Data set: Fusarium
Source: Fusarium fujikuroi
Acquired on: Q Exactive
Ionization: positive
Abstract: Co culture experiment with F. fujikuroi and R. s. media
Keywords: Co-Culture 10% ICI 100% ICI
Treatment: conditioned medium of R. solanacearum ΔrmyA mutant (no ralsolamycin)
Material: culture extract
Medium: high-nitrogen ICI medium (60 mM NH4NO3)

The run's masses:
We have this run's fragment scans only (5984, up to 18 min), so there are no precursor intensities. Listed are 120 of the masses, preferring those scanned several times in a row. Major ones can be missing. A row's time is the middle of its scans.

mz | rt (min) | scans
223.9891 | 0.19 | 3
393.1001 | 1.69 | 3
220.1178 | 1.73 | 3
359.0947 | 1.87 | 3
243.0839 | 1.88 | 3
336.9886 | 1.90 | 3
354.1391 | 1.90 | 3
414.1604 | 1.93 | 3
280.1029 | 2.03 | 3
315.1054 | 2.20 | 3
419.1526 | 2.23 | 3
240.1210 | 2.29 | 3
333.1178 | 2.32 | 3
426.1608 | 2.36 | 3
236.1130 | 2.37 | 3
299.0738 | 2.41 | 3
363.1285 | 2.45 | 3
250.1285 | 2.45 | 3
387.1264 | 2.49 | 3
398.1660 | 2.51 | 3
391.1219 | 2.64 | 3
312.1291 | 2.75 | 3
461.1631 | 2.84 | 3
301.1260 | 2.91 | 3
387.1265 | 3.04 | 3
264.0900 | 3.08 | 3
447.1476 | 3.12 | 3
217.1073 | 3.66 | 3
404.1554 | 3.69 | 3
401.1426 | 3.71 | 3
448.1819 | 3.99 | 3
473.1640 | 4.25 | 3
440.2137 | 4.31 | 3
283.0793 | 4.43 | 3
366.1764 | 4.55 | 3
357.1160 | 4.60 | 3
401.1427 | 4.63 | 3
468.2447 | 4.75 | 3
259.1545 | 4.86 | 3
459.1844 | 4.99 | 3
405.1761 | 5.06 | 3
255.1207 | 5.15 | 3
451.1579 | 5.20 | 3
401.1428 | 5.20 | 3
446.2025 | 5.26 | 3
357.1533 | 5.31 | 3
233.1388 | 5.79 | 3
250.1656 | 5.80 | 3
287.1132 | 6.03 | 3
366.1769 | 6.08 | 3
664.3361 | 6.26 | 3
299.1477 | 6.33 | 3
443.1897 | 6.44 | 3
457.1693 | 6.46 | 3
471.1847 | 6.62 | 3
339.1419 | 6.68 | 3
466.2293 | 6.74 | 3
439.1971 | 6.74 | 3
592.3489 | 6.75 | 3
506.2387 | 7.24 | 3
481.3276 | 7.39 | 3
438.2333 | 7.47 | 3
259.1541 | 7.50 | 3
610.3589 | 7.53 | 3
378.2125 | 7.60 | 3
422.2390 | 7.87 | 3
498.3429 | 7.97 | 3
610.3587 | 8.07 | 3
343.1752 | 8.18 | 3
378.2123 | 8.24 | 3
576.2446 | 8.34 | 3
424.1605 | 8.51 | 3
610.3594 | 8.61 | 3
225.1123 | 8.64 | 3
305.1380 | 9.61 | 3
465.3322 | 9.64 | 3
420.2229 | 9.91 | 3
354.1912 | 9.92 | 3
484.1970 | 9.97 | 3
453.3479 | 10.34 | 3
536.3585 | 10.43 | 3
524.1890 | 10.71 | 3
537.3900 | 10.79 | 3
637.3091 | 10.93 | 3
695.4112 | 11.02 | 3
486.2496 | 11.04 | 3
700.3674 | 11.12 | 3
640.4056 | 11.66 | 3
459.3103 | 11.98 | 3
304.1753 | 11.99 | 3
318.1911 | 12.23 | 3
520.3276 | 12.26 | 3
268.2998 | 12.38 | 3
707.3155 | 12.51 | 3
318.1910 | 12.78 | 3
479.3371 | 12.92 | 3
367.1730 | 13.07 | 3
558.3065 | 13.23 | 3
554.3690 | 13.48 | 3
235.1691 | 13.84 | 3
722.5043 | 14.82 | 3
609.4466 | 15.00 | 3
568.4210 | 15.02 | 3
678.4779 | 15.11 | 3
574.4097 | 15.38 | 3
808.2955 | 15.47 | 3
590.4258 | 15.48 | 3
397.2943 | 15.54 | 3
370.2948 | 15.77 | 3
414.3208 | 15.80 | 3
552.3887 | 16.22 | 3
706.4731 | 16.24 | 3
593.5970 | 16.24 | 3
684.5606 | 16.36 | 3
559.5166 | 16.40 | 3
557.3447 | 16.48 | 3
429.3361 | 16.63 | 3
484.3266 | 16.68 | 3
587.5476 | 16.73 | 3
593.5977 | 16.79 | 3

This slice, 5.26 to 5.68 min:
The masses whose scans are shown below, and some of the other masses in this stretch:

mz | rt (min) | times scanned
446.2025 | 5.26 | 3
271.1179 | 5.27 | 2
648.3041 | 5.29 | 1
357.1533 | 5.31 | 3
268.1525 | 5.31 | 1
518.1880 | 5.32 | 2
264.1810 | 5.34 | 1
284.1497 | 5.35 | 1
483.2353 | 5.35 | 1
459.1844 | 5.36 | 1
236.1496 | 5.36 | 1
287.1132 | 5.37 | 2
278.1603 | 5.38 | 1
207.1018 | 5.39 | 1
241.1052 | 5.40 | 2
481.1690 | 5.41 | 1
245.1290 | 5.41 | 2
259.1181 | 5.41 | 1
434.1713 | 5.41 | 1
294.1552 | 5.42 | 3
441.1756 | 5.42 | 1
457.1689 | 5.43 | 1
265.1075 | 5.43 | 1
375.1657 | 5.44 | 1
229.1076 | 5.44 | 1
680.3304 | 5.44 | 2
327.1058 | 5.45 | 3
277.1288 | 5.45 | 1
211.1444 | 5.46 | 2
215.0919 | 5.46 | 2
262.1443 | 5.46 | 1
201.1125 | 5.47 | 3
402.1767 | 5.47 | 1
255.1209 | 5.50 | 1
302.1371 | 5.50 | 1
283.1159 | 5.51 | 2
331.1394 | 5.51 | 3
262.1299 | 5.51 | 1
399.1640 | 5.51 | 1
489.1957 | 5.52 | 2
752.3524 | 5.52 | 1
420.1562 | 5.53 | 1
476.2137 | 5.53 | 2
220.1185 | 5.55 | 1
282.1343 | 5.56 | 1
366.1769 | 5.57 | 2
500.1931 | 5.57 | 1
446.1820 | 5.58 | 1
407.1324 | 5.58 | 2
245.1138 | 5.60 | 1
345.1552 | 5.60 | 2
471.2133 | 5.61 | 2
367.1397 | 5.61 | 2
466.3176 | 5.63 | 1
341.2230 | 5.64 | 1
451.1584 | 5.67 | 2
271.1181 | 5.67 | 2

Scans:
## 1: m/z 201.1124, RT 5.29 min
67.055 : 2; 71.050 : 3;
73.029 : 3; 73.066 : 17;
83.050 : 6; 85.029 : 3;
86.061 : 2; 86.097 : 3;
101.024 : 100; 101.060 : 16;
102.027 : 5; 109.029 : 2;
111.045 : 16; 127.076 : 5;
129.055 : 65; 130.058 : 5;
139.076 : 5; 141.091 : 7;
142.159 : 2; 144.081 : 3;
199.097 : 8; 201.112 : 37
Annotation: The ion is C10H17O4+.
Peak assignments:
73.066 = C4H9O+
83.050 = C5H7O+
101.024 = C4H5O3+
101.060 = C5H9O2+
111.045 = C6H7O2+ loss of C4H10O2
127.076 = C7H11O2+ loss of C3H6O2
129.055 = C6H9O3+ loss of C4H8O
139.076 = C8H11O2+ loss of C2H6O2
141.091 = C8H13O2+ loss of C2H4O2
201.112 = precursor

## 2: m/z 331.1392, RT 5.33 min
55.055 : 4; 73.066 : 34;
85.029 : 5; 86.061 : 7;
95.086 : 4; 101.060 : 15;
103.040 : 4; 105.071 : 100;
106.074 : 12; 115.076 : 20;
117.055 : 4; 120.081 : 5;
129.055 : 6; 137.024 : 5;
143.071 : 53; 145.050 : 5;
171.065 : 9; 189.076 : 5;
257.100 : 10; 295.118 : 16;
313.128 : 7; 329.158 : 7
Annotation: Ion C15H23O8+; neutral C15H22O8, RDBE 5; structure open.
Peak assignments:
73.066 = C4H9O+
85.029 = C4H5O2+
95.086 = C7H11+
101.060 = C5H9O2+
103.040 = C4H7O3+
105.071 = C8H9+
115.076 = C6H11O2+
117.055 = C5H9O3+
129.055 = C6H9O3+
137.024 = C7H5O3+
145.050 = C6H9O4+
171.065 = C8H11O4+
189.076 = C8H13O5+
295.118 = C15H19O6+ loss of 2 H2O
313.128 = C15H21O7+ loss of H2O

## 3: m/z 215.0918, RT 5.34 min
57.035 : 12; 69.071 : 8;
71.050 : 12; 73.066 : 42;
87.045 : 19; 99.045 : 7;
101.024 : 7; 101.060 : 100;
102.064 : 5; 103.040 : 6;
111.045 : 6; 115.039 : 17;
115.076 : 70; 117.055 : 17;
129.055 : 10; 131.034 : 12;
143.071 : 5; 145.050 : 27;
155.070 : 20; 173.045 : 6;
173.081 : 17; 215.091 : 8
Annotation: Tentative composition C10H15O5+.
Peak assignments:
57.035 = C3H5O+
69.071 = C5H9+
71.050 = C4H7O+
73.066 = C4H9O+
87.045 = C4H7O2+
99.045 = C5H7O2+
101.024 = C4H5O3+
101.060 = C5H9O2+
103.040 = C4H7O3+
111.045 = C6H7O2+
115.039 = C5H7O3+
115.076 = C6H11O2+
117.055 = C5H9O3+ loss of C5H6O2
129.055 = C6H9O3+ loss of C4H6O2
131.034 = C5H7O4+ loss of C5H8O
145.050 = C6H9O4+ loss of C4H6O
155.070 = C8H11O3+ loss of C2H4O2
173.045 = C7H9O5+ loss of C3H6
173.081 = C8H13O4+ loss of C2H2O
215.091 = precursor

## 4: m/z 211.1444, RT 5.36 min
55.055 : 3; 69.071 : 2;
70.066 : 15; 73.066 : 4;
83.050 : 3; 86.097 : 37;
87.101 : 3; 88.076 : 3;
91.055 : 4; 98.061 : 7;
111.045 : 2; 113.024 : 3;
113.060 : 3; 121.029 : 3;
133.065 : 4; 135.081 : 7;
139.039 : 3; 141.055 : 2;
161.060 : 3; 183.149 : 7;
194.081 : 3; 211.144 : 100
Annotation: The ion is C11H19N2O2+. Likely class: Carboxylic acids and derivatives.
Peak assignments:
55.055 = C4H7+
69.071 = C5H9+
70.066 = C4H8N+
73.066 = C4H9O+
83.050 = C5H7O+
86.097 = C5H12N+
88.076 = C4H10NO+
91.055 = C7H7+
98.061 = C5H8NO+
111.045 = C6H7O2+
113.060 = C6H9O2+ loss of C5H10N2
133.065 = C9H9O+
135.081 = C9H11O+ loss of C2H8N2O
183.149 = C10H19N2O+ loss of CO
211.144 = precursor

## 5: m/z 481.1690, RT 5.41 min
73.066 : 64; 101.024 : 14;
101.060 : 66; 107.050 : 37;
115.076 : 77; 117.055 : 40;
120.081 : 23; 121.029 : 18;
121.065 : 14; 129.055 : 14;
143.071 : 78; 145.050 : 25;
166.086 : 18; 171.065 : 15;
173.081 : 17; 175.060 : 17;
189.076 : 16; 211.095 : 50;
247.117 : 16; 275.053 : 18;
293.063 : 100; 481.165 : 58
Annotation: Small ions: 120.081 C8H10N+, 117.055 C5H9O3+, 101.060 C5H9O2+, 101.024 C4H5O3+, 73.066 C4H9O+. Possible markers: 120.081 (phenylalanine immonium). No confident formula. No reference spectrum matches.

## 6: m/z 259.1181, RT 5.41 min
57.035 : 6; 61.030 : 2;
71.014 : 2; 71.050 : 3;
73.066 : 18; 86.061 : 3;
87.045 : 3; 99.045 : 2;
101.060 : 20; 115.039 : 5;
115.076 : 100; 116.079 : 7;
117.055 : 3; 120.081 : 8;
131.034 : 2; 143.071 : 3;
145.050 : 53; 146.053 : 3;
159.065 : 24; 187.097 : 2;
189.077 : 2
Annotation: Tentative composition C12H19O6+. This ion alone may not settle the call.
Peak assignments:
57.035 = C3H5O+
73.066 = C4H9O+
101.060 = C5H9O2+
115.039 = C5H7O3+
115.076 = C6H11O2+
145.050 = C6H9O4+
159.065 = C7H11O4+

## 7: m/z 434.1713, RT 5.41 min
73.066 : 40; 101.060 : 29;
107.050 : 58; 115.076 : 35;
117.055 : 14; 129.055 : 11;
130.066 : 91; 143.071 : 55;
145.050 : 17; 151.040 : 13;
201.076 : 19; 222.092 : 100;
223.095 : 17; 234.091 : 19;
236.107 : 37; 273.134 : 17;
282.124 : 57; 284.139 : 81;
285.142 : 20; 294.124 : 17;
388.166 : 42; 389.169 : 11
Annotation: Likely formula C24H23N3O5 ([M+H]+, ion C24H24N3O5+).
Peak assignments:
73.066 = C4H9O+
101.060 = C5H9O2+
107.050 = C7H7O+
115.076 = C6H11O2+
117.055 = C5H9O3+
129.055 = C6H9O3+
130.066 = C9H8N+
145.050 = C6H9O4+
151.040 = C8H7O3+
201.076 = C9H13O5+
222.092 = C15H12NO+
234.091 = C16H12NO+
236.107 = C16H14NO+
282.124 = C16H16N3O2+
284.139 = C16H18N3O2+
294.124 = C17H16N3O2+
388.166 = C23H22N3O3+ loss of CH2O2

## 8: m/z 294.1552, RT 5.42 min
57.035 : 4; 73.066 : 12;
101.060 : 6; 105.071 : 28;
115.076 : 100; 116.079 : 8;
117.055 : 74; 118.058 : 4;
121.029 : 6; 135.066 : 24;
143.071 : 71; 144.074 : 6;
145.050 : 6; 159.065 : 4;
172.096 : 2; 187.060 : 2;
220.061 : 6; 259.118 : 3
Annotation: Likely formula C12H20O7 ([M+NH4]+, ion C12H24NO7+).
Peak assignments:
57.035 = C3H5O+
73.066 = C4H9O+
101.060 = C5H9O2+
105.071 = C8H9+
115.076 = C6H11O2+
117.055 = C5H9O3+
121.029 = C7H5O2+
135.066 = C5H11O4+
145.050 = C6H9O4+
159.065 = C7H11O4+

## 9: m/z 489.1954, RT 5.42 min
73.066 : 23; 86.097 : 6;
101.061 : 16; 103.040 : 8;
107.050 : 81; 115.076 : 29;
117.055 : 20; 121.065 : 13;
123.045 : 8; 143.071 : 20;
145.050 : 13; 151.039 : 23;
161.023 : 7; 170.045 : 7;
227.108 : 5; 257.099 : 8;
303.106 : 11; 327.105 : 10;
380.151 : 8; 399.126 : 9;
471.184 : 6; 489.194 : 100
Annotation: Small ions: 117.055 C5H9O3+, 103.040 C4H7O3+, 101.061 C5H9O2+, 86.097 C5H12N+, 73.066 C4H9O+. Candidate ion formulas, none certain: C17H33N2O14+, score 0.19. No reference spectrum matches.

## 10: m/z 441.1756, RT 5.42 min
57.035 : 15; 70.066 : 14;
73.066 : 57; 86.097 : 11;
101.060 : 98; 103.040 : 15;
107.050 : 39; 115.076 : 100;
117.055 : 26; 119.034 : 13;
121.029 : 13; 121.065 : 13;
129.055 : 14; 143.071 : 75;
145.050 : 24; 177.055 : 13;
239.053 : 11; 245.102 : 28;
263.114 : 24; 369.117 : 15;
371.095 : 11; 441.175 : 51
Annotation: Small ions: 117.055 C5H9O3+, 103.040 C4H7O3+, 101.060 C5H9O2+, 86.097 C5H12N+, 73.066 C4H9O+, 70.066 C4H8N+, 57.035 C3H5O+. No confident formula. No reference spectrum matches.

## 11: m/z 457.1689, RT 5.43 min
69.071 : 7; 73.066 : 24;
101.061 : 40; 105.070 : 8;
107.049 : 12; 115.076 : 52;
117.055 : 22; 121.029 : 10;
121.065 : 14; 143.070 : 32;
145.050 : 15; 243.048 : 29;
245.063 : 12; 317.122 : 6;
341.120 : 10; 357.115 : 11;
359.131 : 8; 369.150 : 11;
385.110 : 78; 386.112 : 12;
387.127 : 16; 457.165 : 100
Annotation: Small ions: 117.055 C5H9O3+, 105.070 C8H9+, 101.061 C5H9O2+, 73.066 C4H9O+, 69.071 C5H9+. No confident formula. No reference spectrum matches.

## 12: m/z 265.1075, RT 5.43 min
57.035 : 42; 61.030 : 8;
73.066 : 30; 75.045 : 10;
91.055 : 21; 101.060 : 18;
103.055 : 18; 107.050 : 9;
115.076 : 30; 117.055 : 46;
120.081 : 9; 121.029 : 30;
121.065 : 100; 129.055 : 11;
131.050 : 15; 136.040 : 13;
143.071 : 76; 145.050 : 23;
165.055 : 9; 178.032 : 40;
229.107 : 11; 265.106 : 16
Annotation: Mass differences fit C6H10O5 to 103.055. Candidate ion formulas, none certain: C14H17O5+, score 0.83. Under C14H17O5+: peaks explained: 165.055 C9H9O3+, 145.050 C6H9O4+, 131.050 C9H7O+, 129.055 C6H9O3+, 121.065 C8H9O+, 121.029 C7H5O2+, 117.055 C5H9O3+, 115.076 C6H11O2+, 107.050 C7H7O+, 103.055 C8H7+, 101.060 C5H9O2+, 91.055 C7H7+, 75.045 C3H7O2+, 73.066 C4H9O+, 61.030 C2H5O2+, 57.035 C3H5O+. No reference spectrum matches.

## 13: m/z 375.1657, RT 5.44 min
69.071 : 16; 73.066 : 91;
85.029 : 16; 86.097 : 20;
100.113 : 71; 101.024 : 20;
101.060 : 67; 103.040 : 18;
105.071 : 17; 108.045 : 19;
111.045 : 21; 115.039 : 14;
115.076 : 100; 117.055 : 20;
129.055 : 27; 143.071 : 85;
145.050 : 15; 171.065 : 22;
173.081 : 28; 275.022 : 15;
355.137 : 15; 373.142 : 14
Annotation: Small ions: 117.055 C5H9O3+, 115.039 C5H7O3+, 105.071 C8H9+, 103.040 C4H7O3+, 101.060 C5H9O2+, 101.024 C4H5O3+, 100.113 C6H14N+, 86.097 C5H12N+, 85.029 C4H5O2+, 73.066 C4H9O+, 69.071 C5H9+. Possible markers: 86.097 (leucine or isoleucine immonium). Candidate ion formulas, none certain: C18H23N4O5+, score 0.16. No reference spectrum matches.

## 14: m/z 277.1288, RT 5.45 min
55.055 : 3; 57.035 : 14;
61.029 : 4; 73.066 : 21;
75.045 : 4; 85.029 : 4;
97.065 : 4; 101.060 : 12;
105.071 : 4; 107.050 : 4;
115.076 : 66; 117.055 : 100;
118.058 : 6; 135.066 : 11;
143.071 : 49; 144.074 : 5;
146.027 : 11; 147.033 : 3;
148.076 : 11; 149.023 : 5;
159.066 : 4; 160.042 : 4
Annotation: Appears at about the same time as scan 8, and the two masses fit one molecule, C12H20O7, as [M+NH4]+ there and [M+H]+ here. That would make the ion C12H21O7+.
Peak assignments:
57.035 = C3H5O+
61.029 = C2H5O2+
73.066 = C4H9O+
75.045 = C3H7O2+
85.029 = C4H5O2+
101.060 = C5H9O2+
105.071 = C8H9+
115.076 = C6H11O2+
117.055 = C5H9O3+
135.066 = C5H11O4+
149.023 = C8H5O3+
159.066 = C7H11O4+

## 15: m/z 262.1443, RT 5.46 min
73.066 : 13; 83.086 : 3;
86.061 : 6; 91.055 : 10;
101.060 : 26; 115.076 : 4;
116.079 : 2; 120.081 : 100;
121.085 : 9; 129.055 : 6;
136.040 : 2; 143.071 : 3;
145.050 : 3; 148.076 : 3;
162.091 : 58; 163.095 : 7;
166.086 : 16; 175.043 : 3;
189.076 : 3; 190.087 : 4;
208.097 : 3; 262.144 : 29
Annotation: Likely formula C15H19NO3 ([M+H]+, ion C15H20NO3+).
Peak assignments:
73.066 = C4H9O+
86.061 = C4H8NO+
91.055 = C7H7+
101.060 = C5H9O2+
115.076 = C6H11O2+
120.081 = C8H10N+
129.055 = C6H9O3+
162.091 = C10H12NO+
166.086 = C9H12NO2+ loss of C6H8O
262.144 = precursor

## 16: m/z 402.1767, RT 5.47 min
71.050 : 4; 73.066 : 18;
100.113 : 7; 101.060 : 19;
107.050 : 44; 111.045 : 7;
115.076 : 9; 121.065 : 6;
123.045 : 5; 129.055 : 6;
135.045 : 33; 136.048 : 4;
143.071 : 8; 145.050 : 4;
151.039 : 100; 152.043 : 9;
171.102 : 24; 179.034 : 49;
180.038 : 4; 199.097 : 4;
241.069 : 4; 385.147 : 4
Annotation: Candidate ion formulas, none certain: C18H28NO9+, score 0.62. Under C18H28NO9+: assigned ions: 179.034 C9H7O4+, 171.102 C9H15O3+, 151.039 C8H7O3+, 135.045 C8H7O2+, 129.055 C6H9O3+, 123.045 C7H7O2+, 121.065 C8H9O+, 115.076 C6H11O2+, 111.045 C6H7O2+, 107.050 C7H7O+, 101.060 C5H9O2+, 73.066 C4H9O+. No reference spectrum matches.

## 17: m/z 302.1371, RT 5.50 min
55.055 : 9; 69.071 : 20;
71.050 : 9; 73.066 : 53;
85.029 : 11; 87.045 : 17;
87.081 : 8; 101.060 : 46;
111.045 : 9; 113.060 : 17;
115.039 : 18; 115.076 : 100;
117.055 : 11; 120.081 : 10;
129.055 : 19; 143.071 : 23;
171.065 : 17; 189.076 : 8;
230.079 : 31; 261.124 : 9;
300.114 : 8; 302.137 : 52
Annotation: Small ions: 120.081 C8H10N+, 117.055 C5H9O3+, 115.039 C5H7O3+, 101.060 C5H9O2+, 87.081 C5H11O+, 87.045 C4H7O2+, 85.029 C4H5O2+, 73.066 C4H9O+, 71.050 C4H7O+, 69.071 C5H9+, 55.055 C4H7+. Candidate ion formulas, none certain: C17H20NO4+, score 0.28. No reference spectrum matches.

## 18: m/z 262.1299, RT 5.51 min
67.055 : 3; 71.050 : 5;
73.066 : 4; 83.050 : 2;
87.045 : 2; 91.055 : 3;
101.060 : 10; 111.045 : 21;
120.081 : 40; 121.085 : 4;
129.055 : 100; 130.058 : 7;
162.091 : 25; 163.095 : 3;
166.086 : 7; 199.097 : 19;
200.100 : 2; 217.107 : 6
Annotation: Tentative composition C11H20NO6+.
Peak assignments:
71.050 = C4H7O+
73.066 = C4H9O+
101.060 = C5H9O2+
111.045 = C6H7O2+
129.055 = C6H9O3+
162.091 = C10H12NO+
166.086 = C9H12NO2+
199.097 = C10H15O4+ loss of CH5NO2
217.107 = C10H17O5+ loss of CH3NO

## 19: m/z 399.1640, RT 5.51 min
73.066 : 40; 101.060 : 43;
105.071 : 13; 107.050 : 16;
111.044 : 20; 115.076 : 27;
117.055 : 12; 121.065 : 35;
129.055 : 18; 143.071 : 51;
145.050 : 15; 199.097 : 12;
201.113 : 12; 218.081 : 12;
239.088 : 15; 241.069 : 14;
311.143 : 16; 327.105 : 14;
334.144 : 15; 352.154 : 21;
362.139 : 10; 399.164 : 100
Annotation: Small ions: 129.055 C6H9O3+, 117.055 C5H9O3+, 105.071 C8H9+, 101.060 C5H9O2+, 73.066 C4H9O+. No confident formula. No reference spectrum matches.

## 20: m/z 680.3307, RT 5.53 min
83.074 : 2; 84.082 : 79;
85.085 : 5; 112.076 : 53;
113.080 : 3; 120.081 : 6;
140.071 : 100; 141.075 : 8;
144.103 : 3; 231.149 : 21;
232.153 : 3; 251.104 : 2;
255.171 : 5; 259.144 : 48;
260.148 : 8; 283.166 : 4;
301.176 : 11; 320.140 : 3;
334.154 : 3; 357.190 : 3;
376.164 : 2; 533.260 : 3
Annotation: Small ions: 120.081 C8H10N+, 84.082 C5H10N+. Possible markers: 84.082 (lysine or pipecolate immonium). No confident formula. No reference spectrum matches.

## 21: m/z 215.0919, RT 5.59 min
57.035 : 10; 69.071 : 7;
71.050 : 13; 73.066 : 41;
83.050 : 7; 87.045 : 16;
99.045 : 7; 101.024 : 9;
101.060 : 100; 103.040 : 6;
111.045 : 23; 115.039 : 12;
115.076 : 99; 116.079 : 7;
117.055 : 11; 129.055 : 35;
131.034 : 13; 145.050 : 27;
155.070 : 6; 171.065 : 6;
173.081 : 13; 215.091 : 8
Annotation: Tentative composition C10H15O5+.
Peak assignments:
57.035 = C3H5O+
69.071 = C5H9+
71.050 = C4H7O+
73.066 = C4H9O+
83.050 = C5H7O+
87.045 = C4H7O2+
99.045 = C5H7O2+
101.024 = C4H5O3+
101.060 = C5H9O2+
103.040 = C4H7O3+
111.045 = C6H7O2+
115.039 = C5H7O3+
115.076 = C6H11O2+
117.055 = C5H9O3+ loss of C5H6O2
129.055 = C6H9O3+ loss of C4H6O2
131.034 = C5H7O4+ loss of C5H8O
145.050 = C6H9O4+ loss of C4H6O
155.070 = C8H11O3+ loss of C2H4O2
171.065 = C8H11O4+ loss of C2H4O
173.081 = C8H13O4+ loss of C2H2O
215.091 = precursor

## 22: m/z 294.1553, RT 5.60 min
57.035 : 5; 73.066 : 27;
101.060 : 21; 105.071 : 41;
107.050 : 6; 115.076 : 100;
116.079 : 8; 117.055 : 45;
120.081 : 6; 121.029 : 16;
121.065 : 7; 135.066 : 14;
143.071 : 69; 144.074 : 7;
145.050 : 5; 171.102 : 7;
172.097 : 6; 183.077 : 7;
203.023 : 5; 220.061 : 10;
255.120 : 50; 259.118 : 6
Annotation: Likely formula C12H20O7 ([M+NH4]+, ion C12H24NO7+).
Peak assignments:
57.035 = C3H5O+
73.066 = C4H9O+
101.060 = C5H9O2+
105.071 = C8H9+
107.050 = C7H7O+
115.076 = C6H11O2+
117.055 = C5H9O3+
121.029 = C7H5O2+
121.065 = C8H9O+
135.066 = C5H11O4+
145.050 = C6H9O4+
171.102 = C9H15O3+
172.097 = C8H14NO3+
259.118 = C12H19O6+ loss of H2O + NH3

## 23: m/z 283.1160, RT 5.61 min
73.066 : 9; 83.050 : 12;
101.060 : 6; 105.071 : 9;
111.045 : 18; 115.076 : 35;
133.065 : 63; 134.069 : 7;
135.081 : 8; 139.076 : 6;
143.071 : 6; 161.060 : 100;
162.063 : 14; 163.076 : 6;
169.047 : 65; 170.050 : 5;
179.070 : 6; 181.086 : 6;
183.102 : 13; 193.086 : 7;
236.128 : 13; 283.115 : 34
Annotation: Small ions: 105.071 C8H9+, 101.060 C5H9O2+, 83.050 C5H7O+, 73.066 C4H9O+. No confident formula. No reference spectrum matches.

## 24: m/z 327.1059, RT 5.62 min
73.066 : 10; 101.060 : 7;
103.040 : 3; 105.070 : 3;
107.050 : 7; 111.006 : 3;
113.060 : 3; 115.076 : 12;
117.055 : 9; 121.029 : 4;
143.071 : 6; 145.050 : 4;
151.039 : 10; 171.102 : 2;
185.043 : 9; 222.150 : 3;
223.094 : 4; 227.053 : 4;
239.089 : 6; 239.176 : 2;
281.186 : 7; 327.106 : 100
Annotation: Small ions: 117.055 C5H9O3+, 107.050 C7H7O+, 105.070 C8H9+, 103.040 C4H7O3+, 101.060 C5H9O2+, 73.066 C4H9O+. No confident formula. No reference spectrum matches.

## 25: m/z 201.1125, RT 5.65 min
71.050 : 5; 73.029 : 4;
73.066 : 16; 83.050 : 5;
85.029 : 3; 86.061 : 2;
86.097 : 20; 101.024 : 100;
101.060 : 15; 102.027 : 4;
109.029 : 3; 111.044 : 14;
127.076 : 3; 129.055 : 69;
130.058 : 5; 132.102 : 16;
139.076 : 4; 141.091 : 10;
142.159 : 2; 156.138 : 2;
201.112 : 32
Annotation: Mass differences fit C2H4O2 to 141.091. Small ions: 101.060 C5H9O2+, 101.024 C4H5O3+, 83.050 C5H7O+, 73.066 C4H9O+. No confident formula. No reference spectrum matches.

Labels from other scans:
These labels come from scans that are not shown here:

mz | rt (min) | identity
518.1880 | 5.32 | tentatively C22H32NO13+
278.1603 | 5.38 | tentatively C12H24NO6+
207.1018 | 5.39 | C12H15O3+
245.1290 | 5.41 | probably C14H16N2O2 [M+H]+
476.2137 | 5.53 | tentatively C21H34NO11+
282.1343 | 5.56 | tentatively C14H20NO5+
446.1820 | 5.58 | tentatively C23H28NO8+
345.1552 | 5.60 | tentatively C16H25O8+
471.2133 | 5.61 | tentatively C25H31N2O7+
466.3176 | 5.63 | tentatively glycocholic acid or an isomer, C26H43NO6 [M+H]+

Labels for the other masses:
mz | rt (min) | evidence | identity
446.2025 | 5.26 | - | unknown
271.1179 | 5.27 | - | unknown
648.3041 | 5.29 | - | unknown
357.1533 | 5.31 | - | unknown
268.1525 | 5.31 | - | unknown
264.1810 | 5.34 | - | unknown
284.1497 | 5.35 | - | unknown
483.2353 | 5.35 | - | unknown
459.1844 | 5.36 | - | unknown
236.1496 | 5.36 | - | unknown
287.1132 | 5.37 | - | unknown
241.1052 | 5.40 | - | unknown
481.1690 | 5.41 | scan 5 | unknown
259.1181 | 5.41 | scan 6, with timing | probably [M+H-H2O]+ of the molecule that gives 277.1288 (C12H20O7)
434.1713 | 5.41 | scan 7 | probably C24H23N3O5 [M+H]+
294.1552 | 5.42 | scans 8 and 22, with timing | probably [M+NH4]+ of the molecule that gives 277.1288 (C12H20O7)
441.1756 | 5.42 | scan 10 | unknown
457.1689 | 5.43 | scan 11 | unknown
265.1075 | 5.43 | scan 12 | unknown
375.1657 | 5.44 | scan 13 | unknown
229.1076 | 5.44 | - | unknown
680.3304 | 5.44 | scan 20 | unknown
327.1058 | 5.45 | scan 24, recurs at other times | unknown (perhaps background, or a peak's tail)
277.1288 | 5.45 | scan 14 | probably C12H20O7 [M+H]+
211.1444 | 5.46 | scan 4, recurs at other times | C11H19N2O2+ (perhaps background, or a peak's tail)
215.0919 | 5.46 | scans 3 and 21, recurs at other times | tentatively C10H15O5+ (perhaps background, or a peak's tail)
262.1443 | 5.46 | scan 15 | probably C15H19NO3 [M+H]+
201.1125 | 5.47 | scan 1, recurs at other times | C10H17O4+ (perhaps background, or a peak's tail)
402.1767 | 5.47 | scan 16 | unknown
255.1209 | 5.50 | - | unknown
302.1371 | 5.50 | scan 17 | unknown
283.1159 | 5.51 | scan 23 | unknown
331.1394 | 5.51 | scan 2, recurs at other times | C15H23O8+ (perhaps background, or a peak's tail)
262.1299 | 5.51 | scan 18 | tentatively C11H20NO6+
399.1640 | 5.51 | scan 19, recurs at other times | unknown (perhaps background, or a peak's tail)
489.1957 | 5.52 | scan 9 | unknown
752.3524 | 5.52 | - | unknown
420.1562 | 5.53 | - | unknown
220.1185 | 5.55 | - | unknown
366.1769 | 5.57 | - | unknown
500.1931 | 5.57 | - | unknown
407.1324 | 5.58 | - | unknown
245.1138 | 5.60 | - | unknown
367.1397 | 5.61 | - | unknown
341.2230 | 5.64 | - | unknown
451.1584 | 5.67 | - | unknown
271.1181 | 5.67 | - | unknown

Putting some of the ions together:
- At 5.45 min, 3 masses probably come from one molecule, C12H20O7: 277.1288 [M+H]+, 294.1552 [M+NH4]+ and 259.1181 [M+H-H2O]+.